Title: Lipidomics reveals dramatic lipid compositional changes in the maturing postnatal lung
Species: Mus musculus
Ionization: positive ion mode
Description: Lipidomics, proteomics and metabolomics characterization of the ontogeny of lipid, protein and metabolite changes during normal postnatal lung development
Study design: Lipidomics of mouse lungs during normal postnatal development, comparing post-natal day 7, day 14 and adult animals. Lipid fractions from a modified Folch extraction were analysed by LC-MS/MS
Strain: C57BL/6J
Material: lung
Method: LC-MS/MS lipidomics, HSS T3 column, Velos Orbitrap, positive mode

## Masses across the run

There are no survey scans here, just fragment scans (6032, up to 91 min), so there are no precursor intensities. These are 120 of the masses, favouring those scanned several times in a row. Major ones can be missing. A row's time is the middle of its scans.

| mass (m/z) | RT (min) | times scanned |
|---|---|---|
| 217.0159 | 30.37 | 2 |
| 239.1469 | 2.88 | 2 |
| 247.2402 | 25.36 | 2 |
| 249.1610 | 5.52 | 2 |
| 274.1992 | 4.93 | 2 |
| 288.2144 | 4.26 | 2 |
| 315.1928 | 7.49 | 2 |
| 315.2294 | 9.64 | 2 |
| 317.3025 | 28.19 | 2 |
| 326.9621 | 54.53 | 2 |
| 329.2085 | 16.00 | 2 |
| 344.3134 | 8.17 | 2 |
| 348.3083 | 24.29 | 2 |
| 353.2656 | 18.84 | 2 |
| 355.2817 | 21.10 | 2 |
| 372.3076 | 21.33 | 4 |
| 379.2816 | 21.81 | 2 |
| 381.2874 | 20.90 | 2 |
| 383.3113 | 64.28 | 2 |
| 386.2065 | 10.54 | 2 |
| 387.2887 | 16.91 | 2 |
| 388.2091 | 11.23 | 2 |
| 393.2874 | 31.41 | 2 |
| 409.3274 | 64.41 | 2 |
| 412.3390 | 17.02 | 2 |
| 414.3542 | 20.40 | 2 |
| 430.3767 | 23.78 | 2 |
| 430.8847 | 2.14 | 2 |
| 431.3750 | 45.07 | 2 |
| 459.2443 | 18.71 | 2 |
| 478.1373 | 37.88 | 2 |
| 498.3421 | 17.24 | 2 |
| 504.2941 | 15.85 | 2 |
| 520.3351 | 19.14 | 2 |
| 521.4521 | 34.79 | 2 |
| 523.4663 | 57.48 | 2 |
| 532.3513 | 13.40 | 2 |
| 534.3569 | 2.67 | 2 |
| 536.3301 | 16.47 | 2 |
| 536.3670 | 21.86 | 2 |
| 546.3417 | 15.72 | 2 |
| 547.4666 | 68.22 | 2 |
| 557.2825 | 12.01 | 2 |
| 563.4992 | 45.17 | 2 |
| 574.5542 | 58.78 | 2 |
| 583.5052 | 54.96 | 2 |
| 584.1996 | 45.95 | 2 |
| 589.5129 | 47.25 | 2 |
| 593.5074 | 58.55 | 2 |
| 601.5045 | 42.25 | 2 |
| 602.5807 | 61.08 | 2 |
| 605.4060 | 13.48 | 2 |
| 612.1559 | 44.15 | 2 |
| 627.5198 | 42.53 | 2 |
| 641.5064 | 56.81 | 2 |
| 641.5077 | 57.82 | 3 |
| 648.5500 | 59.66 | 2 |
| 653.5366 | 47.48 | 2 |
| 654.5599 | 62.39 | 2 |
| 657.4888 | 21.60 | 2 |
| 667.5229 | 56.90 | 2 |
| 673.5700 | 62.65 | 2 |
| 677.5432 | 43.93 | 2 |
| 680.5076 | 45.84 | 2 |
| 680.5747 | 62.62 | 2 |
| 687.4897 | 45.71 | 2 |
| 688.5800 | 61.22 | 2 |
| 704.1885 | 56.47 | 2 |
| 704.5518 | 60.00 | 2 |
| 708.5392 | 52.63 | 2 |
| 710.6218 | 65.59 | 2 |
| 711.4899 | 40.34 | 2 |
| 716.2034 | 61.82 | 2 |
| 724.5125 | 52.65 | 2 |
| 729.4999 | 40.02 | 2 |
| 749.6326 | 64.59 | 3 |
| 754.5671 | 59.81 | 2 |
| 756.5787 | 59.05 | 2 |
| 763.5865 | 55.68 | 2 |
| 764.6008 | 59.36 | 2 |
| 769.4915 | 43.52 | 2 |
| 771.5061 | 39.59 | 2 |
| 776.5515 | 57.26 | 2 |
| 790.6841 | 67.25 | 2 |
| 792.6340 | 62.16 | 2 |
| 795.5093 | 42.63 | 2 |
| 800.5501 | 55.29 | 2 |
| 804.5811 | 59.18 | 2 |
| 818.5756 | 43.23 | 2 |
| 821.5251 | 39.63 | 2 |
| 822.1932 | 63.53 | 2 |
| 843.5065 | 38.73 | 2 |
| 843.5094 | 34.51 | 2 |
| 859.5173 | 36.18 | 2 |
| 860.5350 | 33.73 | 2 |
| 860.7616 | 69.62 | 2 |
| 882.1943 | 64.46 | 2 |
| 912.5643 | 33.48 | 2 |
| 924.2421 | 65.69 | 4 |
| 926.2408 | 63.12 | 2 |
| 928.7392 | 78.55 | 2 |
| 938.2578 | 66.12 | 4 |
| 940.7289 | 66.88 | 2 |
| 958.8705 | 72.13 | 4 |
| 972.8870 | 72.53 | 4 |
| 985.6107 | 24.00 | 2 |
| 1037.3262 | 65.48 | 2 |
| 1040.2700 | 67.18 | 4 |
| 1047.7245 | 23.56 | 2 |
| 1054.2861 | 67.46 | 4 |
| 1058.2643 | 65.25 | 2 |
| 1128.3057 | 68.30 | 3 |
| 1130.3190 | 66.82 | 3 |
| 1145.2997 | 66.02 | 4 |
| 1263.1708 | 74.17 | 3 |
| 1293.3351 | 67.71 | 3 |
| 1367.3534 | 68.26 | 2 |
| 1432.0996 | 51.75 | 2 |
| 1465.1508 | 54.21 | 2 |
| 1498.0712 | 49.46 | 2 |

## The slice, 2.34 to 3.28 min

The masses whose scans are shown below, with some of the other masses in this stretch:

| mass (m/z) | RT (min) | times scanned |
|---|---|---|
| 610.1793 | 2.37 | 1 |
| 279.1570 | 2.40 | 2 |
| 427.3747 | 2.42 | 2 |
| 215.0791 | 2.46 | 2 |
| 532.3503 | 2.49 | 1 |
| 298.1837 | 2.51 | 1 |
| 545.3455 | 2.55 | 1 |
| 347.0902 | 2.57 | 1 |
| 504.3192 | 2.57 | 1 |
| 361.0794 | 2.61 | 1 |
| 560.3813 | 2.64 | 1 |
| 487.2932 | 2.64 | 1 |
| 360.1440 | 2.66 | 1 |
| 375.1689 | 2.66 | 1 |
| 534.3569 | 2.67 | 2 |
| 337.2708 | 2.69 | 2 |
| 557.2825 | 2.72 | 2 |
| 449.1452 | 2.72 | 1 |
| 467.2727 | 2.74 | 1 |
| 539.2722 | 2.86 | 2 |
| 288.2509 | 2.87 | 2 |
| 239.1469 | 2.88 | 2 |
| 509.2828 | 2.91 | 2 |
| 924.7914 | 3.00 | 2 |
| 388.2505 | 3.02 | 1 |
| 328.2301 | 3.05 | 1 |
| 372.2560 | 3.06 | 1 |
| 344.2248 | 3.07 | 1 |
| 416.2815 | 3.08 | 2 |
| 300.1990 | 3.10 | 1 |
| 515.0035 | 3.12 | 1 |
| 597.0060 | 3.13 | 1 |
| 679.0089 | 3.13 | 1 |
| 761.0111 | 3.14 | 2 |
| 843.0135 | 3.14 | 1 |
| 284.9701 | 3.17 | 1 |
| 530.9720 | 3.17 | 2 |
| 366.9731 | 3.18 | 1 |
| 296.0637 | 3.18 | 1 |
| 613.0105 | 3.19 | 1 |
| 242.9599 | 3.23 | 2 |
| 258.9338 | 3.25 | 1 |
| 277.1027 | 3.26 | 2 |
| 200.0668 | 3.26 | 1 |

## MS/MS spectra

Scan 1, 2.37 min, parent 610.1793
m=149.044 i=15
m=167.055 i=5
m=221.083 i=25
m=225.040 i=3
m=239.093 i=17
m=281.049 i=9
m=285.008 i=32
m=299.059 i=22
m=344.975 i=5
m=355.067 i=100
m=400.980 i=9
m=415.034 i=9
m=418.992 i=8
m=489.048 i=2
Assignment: Likely siloxane background ion. Estimated probability 0.95.

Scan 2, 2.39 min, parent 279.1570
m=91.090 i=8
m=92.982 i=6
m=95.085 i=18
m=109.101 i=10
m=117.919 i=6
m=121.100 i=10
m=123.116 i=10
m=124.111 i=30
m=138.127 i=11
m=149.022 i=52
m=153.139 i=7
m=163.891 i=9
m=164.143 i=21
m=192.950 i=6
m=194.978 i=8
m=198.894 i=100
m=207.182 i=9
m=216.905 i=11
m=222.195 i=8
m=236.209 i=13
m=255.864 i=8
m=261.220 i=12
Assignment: Small ions: 124.111 C8H14N+, 123.116 C9H15+, 121.100 C9H13+, 109.101 C8H13+, 95.085 C7H11+.

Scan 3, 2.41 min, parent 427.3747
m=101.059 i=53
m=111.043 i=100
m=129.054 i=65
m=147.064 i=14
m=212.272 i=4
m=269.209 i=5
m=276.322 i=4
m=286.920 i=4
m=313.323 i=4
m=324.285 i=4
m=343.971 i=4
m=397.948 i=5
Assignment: C26H51O4+; most likely C26H50O4 as [M+H]+. No structure assigned. Estimated probability 0.99. Class: Fatty Acyls.
Candidates for C26H50O4 [M+H]+, with the chance of each:
bis(8-methylnonyl) hexanedioate, CC(C)CCCCCCCOC(=O)CCCCC(=O)OCCCCCCCC(C)C (0.21)
didecyl hexanedioate, CCCCCCCCCCOC(=O)CCCCC(=O)OCCCCCCCCCC (0.08)
bis(5-methyl-2-propan-2-ylhexyl) hexanedioate, CC(C)CCC(COC(=O)CCCCC(=O)OCC(CCC(C)C)C(C)C)C(C)C (0.03)
none of these (0.68)
Peak formulas, by exact mass:
101.059 C5H9O2+
111.043 C6H7O2+
129.054 C6H9O3+
147.064 C6H11O4+
269.209 C16H29O3+

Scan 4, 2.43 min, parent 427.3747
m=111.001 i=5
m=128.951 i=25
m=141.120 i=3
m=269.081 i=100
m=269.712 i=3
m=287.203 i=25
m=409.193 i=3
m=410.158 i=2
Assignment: The ion is C26H51O4+. A better scan would help confirm this. Some main peaks are unassigned, so the spectrum may be mixed.

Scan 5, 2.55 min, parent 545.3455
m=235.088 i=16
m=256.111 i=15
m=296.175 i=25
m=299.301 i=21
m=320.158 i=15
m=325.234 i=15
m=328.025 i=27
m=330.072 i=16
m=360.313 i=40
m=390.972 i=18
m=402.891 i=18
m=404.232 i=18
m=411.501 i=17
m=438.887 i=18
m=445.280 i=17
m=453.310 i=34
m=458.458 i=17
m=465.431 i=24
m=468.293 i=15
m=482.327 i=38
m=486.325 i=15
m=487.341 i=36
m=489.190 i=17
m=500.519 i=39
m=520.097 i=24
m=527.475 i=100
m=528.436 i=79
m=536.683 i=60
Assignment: Ion formula probably C31H50N2O4P+. This ion alone may not settle the call. Some main peaks are unassigned, so the spectrum may be mixed.

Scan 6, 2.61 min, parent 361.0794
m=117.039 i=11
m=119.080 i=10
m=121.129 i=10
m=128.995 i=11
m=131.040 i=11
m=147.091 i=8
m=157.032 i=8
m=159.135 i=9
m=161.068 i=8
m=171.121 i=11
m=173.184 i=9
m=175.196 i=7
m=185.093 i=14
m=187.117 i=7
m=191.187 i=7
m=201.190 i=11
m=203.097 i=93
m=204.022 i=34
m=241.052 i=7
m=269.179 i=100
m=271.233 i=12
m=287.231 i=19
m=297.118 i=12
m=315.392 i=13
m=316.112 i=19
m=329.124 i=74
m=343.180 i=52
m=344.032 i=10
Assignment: Small ions: 147.091 C9H11N2+, 119.080 C4H11N2O2+.

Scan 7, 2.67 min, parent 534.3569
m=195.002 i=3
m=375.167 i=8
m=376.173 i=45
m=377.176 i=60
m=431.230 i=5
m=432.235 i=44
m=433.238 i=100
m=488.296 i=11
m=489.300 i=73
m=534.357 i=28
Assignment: Neutral losses: C2H7N to 489.300. Candidate ion formulas, none certain: C31H52NO4S+, score 0.08.

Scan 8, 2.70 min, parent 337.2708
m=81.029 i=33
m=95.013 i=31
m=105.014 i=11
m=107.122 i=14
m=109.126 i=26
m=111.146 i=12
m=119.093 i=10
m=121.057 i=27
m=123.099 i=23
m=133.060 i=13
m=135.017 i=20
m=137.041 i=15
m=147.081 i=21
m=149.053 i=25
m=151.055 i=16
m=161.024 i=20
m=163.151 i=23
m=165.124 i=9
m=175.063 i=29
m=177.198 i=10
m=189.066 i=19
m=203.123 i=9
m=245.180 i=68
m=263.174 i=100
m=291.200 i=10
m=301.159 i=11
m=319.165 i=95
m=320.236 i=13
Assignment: Ion formula probably C21H37O3+. Some main peaks are unassigned, so the spectrum may be mixed.

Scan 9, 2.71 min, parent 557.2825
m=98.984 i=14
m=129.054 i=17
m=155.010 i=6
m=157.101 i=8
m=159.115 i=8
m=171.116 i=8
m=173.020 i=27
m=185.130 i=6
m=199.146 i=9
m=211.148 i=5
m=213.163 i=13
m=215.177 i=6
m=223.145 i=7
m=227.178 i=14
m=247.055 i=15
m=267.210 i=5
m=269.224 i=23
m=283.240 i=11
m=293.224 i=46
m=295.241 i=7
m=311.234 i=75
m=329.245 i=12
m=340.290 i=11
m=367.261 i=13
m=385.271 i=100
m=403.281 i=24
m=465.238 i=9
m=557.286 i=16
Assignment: Probably LPG 22:6, C28H45O9P, as [M+H]+. Estimated probability 0.84.
Peak formulas, by exact mass:
98.984 H4O4P+
129.054 C6H9O3+
155.010 C3H8O5P+
157.101 C12H13+
171.116 C13H15+
173.020 C3H10O6P+
199.146 C15H19+
213.163 C16H21+
215.177 C16H23+
223.145 C10H24O3P+
227.178 C17H23+
247.055 C6H16O8P+
267.210 C20H27+
283.240 C21H31+
293.224 C22H29+
295.241 C22H31+
311.234 C22H31O+
329.245 C22H33O2+
367.261 C25H35O2+
385.271 C25H37O3+
403.281 C25H39O4+
465.238 C25H38O6P+ loss of C3H8O3
557.286 C28H46O9P+ (precursor)

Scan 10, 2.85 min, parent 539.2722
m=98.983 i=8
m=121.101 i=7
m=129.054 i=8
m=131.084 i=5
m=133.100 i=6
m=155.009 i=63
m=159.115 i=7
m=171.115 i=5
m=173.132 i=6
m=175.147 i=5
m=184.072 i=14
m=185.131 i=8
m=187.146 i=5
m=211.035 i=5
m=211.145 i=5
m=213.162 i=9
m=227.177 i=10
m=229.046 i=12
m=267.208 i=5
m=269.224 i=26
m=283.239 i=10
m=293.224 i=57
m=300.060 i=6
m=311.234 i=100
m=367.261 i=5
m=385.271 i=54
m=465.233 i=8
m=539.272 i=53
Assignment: Small ions: 159.115 C12H15+, 133.100 C10H13+, 129.054 C6H9O3+, 121.101 C9H13+.

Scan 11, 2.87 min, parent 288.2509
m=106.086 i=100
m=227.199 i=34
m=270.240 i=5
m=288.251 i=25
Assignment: Likely Lauryl diethanolamide, CCCCCCCCCCCC(=O)N(CCO)CCO or a close isomer (C16H33NO3, [M+H]+). Estimated probability 0.83. Class: Fatty Acyls.
Candidates for C16H33NO3 [M+H]+, with the chance of each:
Lauryl diethanolamide, CCCCCCCCCCCC(=O)N(CCO)CCO (0.43)
none of these (0.57)
Peak formulas, by exact mass:
106.086 C4H12NO2+
227.199 C14H27O2+ loss of C2H7NO
270.240 C16H32NO2+ loss of H2O
288.251 C16H34NO3+ (precursor)

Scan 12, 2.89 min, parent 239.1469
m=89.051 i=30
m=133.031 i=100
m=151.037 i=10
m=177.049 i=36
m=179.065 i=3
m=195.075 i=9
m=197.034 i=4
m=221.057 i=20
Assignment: The ion is C10H23O6+. A better scan would help confirm this. Some main peaks are unassigned, so the spectrum may be mixed.

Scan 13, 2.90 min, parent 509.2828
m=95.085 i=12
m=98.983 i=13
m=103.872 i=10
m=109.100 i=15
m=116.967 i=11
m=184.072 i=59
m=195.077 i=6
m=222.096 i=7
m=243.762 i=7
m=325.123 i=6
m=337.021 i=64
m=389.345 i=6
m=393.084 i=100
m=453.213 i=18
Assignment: Small ions: 109.100 C8H13+, 95.085 C7H11+.

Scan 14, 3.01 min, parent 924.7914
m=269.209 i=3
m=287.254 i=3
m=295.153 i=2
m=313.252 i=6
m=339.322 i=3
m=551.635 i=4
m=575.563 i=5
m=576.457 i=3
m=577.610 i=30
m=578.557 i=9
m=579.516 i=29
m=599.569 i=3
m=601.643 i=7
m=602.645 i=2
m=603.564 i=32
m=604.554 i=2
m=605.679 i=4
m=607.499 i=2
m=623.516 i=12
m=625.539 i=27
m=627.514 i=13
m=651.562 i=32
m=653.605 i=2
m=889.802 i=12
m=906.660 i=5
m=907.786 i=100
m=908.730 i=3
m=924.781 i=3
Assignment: Ion formula probably C59H106NO6+.

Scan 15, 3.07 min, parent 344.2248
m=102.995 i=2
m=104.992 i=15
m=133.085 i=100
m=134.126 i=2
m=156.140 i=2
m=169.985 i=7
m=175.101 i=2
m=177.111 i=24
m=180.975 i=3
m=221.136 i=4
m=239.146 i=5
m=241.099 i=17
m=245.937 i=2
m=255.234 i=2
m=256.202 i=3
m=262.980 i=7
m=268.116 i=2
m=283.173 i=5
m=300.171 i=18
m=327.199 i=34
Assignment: Likely heptaethylene glycol, OCCOCCOCCOCCOCCOCCOCCO (C14H30O8, [M+NH4]+). Estimated probability 0.87. Class: Organooxygen compounds. A better scan would help confirm this.
Candidates for C14H30O8 [M+NH4]+, with the chance of each:
heptaethylene glycol, OCCOCCOCCOCCOCCOCCOCCO (0.87)
none of these (0.13)
Peak formulas, by exact mass:
133.085 C6H13O3+ (piece *CCOCCOCCO)
177.111 C8H17O4+ (piece *CCOCCOCCOCCO)
283.173 C12H27O7+ (piece *OCCOCCOCCOCCOCCOCCO)
327.199 C14H31O8+ loss of NH3

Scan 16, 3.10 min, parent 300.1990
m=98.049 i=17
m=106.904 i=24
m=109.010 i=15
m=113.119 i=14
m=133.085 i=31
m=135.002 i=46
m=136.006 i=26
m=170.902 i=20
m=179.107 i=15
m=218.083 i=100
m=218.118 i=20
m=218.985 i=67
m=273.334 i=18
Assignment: The ion is C12H30NO7+. A better scan would help confirm this.

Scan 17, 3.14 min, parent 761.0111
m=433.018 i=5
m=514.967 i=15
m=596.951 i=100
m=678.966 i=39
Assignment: Likely salt cluster ion: C18H27O18Na10+. A better scan would help confirm this. Estimated probability 0.84.

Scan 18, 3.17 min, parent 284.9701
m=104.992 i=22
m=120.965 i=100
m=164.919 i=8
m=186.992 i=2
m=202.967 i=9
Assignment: Likely inorganic or metal-containing ion. Estimated probability 0.80.

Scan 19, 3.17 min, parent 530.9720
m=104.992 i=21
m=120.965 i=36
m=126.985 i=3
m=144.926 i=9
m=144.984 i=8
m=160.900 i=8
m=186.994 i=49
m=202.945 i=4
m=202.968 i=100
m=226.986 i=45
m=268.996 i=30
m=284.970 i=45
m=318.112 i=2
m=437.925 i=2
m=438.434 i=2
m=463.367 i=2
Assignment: Likely inorganic or metal-containing ion. Estimated probability 0.80.

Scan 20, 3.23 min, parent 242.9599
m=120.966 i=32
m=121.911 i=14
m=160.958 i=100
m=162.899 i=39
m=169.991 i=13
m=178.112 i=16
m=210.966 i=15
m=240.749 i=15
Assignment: Likely inorganic or metal-containing ion. Estimated probability 0.80.

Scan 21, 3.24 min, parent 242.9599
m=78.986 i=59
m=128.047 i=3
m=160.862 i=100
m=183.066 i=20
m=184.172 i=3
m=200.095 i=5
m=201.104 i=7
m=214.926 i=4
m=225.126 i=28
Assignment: Likely inorganic or metal-containing ion. A better scan would help confirm this. Estimated probability 0.78.

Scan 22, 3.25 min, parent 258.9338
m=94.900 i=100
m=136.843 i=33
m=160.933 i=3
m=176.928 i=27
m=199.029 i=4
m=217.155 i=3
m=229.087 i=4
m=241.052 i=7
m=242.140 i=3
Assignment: Likely inorganic or metal-containing ion. Estimated probability 0.65.

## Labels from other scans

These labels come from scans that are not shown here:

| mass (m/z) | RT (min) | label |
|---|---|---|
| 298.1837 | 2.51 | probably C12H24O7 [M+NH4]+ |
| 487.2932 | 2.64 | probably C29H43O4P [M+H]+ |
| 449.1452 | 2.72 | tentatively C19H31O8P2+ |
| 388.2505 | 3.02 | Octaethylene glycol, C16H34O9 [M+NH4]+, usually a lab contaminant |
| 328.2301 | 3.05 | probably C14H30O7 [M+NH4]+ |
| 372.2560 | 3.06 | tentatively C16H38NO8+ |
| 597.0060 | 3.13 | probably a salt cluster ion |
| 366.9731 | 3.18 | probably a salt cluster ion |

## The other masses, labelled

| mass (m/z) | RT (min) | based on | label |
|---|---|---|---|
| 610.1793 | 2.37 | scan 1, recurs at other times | probably a siloxane background ion (perhaps background, or a peak's tail) |
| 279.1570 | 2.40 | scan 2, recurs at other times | unknown (perhaps background, or a peak's tail) |
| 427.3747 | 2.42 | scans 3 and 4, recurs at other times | probably C26H50O4 [M+H]+ (perhaps background, or a peak's tail) |
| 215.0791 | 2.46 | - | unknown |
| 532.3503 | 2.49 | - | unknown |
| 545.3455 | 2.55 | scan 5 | tentatively C31H50N2O4P+ (the spectrum may be mixed) |
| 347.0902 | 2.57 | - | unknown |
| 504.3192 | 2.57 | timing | probably [M+NH4]+ of the molecule that gives 487.2932 (C29H43O4P) |
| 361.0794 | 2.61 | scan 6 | unknown |
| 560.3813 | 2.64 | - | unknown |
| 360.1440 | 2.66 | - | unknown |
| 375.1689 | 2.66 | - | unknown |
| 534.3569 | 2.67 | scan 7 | unknown |
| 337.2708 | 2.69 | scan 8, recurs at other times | tentatively C21H37O3+ (the spectrum may be mixed) (perhaps background, or a peak's tail) |
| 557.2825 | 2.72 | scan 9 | likely LPG 22:6, C28H45O9P [M+H]+ |
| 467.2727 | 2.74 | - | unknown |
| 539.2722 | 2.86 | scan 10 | unknown |
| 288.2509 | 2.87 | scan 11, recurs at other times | likely Lauryl diethanolamide or an isomer, C16H33NO3 [M+H]+, usually a lab contaminant (perhaps background, or a peak's tail) |
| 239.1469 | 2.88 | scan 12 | probably C10H23O6+ (the spectrum may be mixed) |
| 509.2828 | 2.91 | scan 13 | unknown |
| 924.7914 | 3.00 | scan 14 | tentatively C59H106NO6+ |
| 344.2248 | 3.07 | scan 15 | likely heptaethylene glycol, C14H30O8 [M+NH4]+, usually a lab contaminant |
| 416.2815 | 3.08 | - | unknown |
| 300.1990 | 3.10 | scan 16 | probably C12H30NO7+ |
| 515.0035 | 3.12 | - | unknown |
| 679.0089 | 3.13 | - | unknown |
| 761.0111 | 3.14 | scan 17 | probably a salt cluster ion |
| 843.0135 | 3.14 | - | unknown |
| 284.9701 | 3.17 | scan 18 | probably an inorganic or metal-containing ion |
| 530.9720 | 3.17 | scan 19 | probably an inorganic or metal-containing ion |
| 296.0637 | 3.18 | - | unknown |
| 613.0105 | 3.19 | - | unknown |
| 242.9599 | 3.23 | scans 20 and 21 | probably an inorganic or metal-containing ion |
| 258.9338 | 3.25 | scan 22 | probably an inorganic or metal-containing ion |
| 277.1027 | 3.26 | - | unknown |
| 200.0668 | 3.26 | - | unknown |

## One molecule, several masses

- At 2.64 min, 2 masses probably come from one molecule, C29H43O4P: 487.2932 [M+H]+ and 504.3192 [M+NH4]+.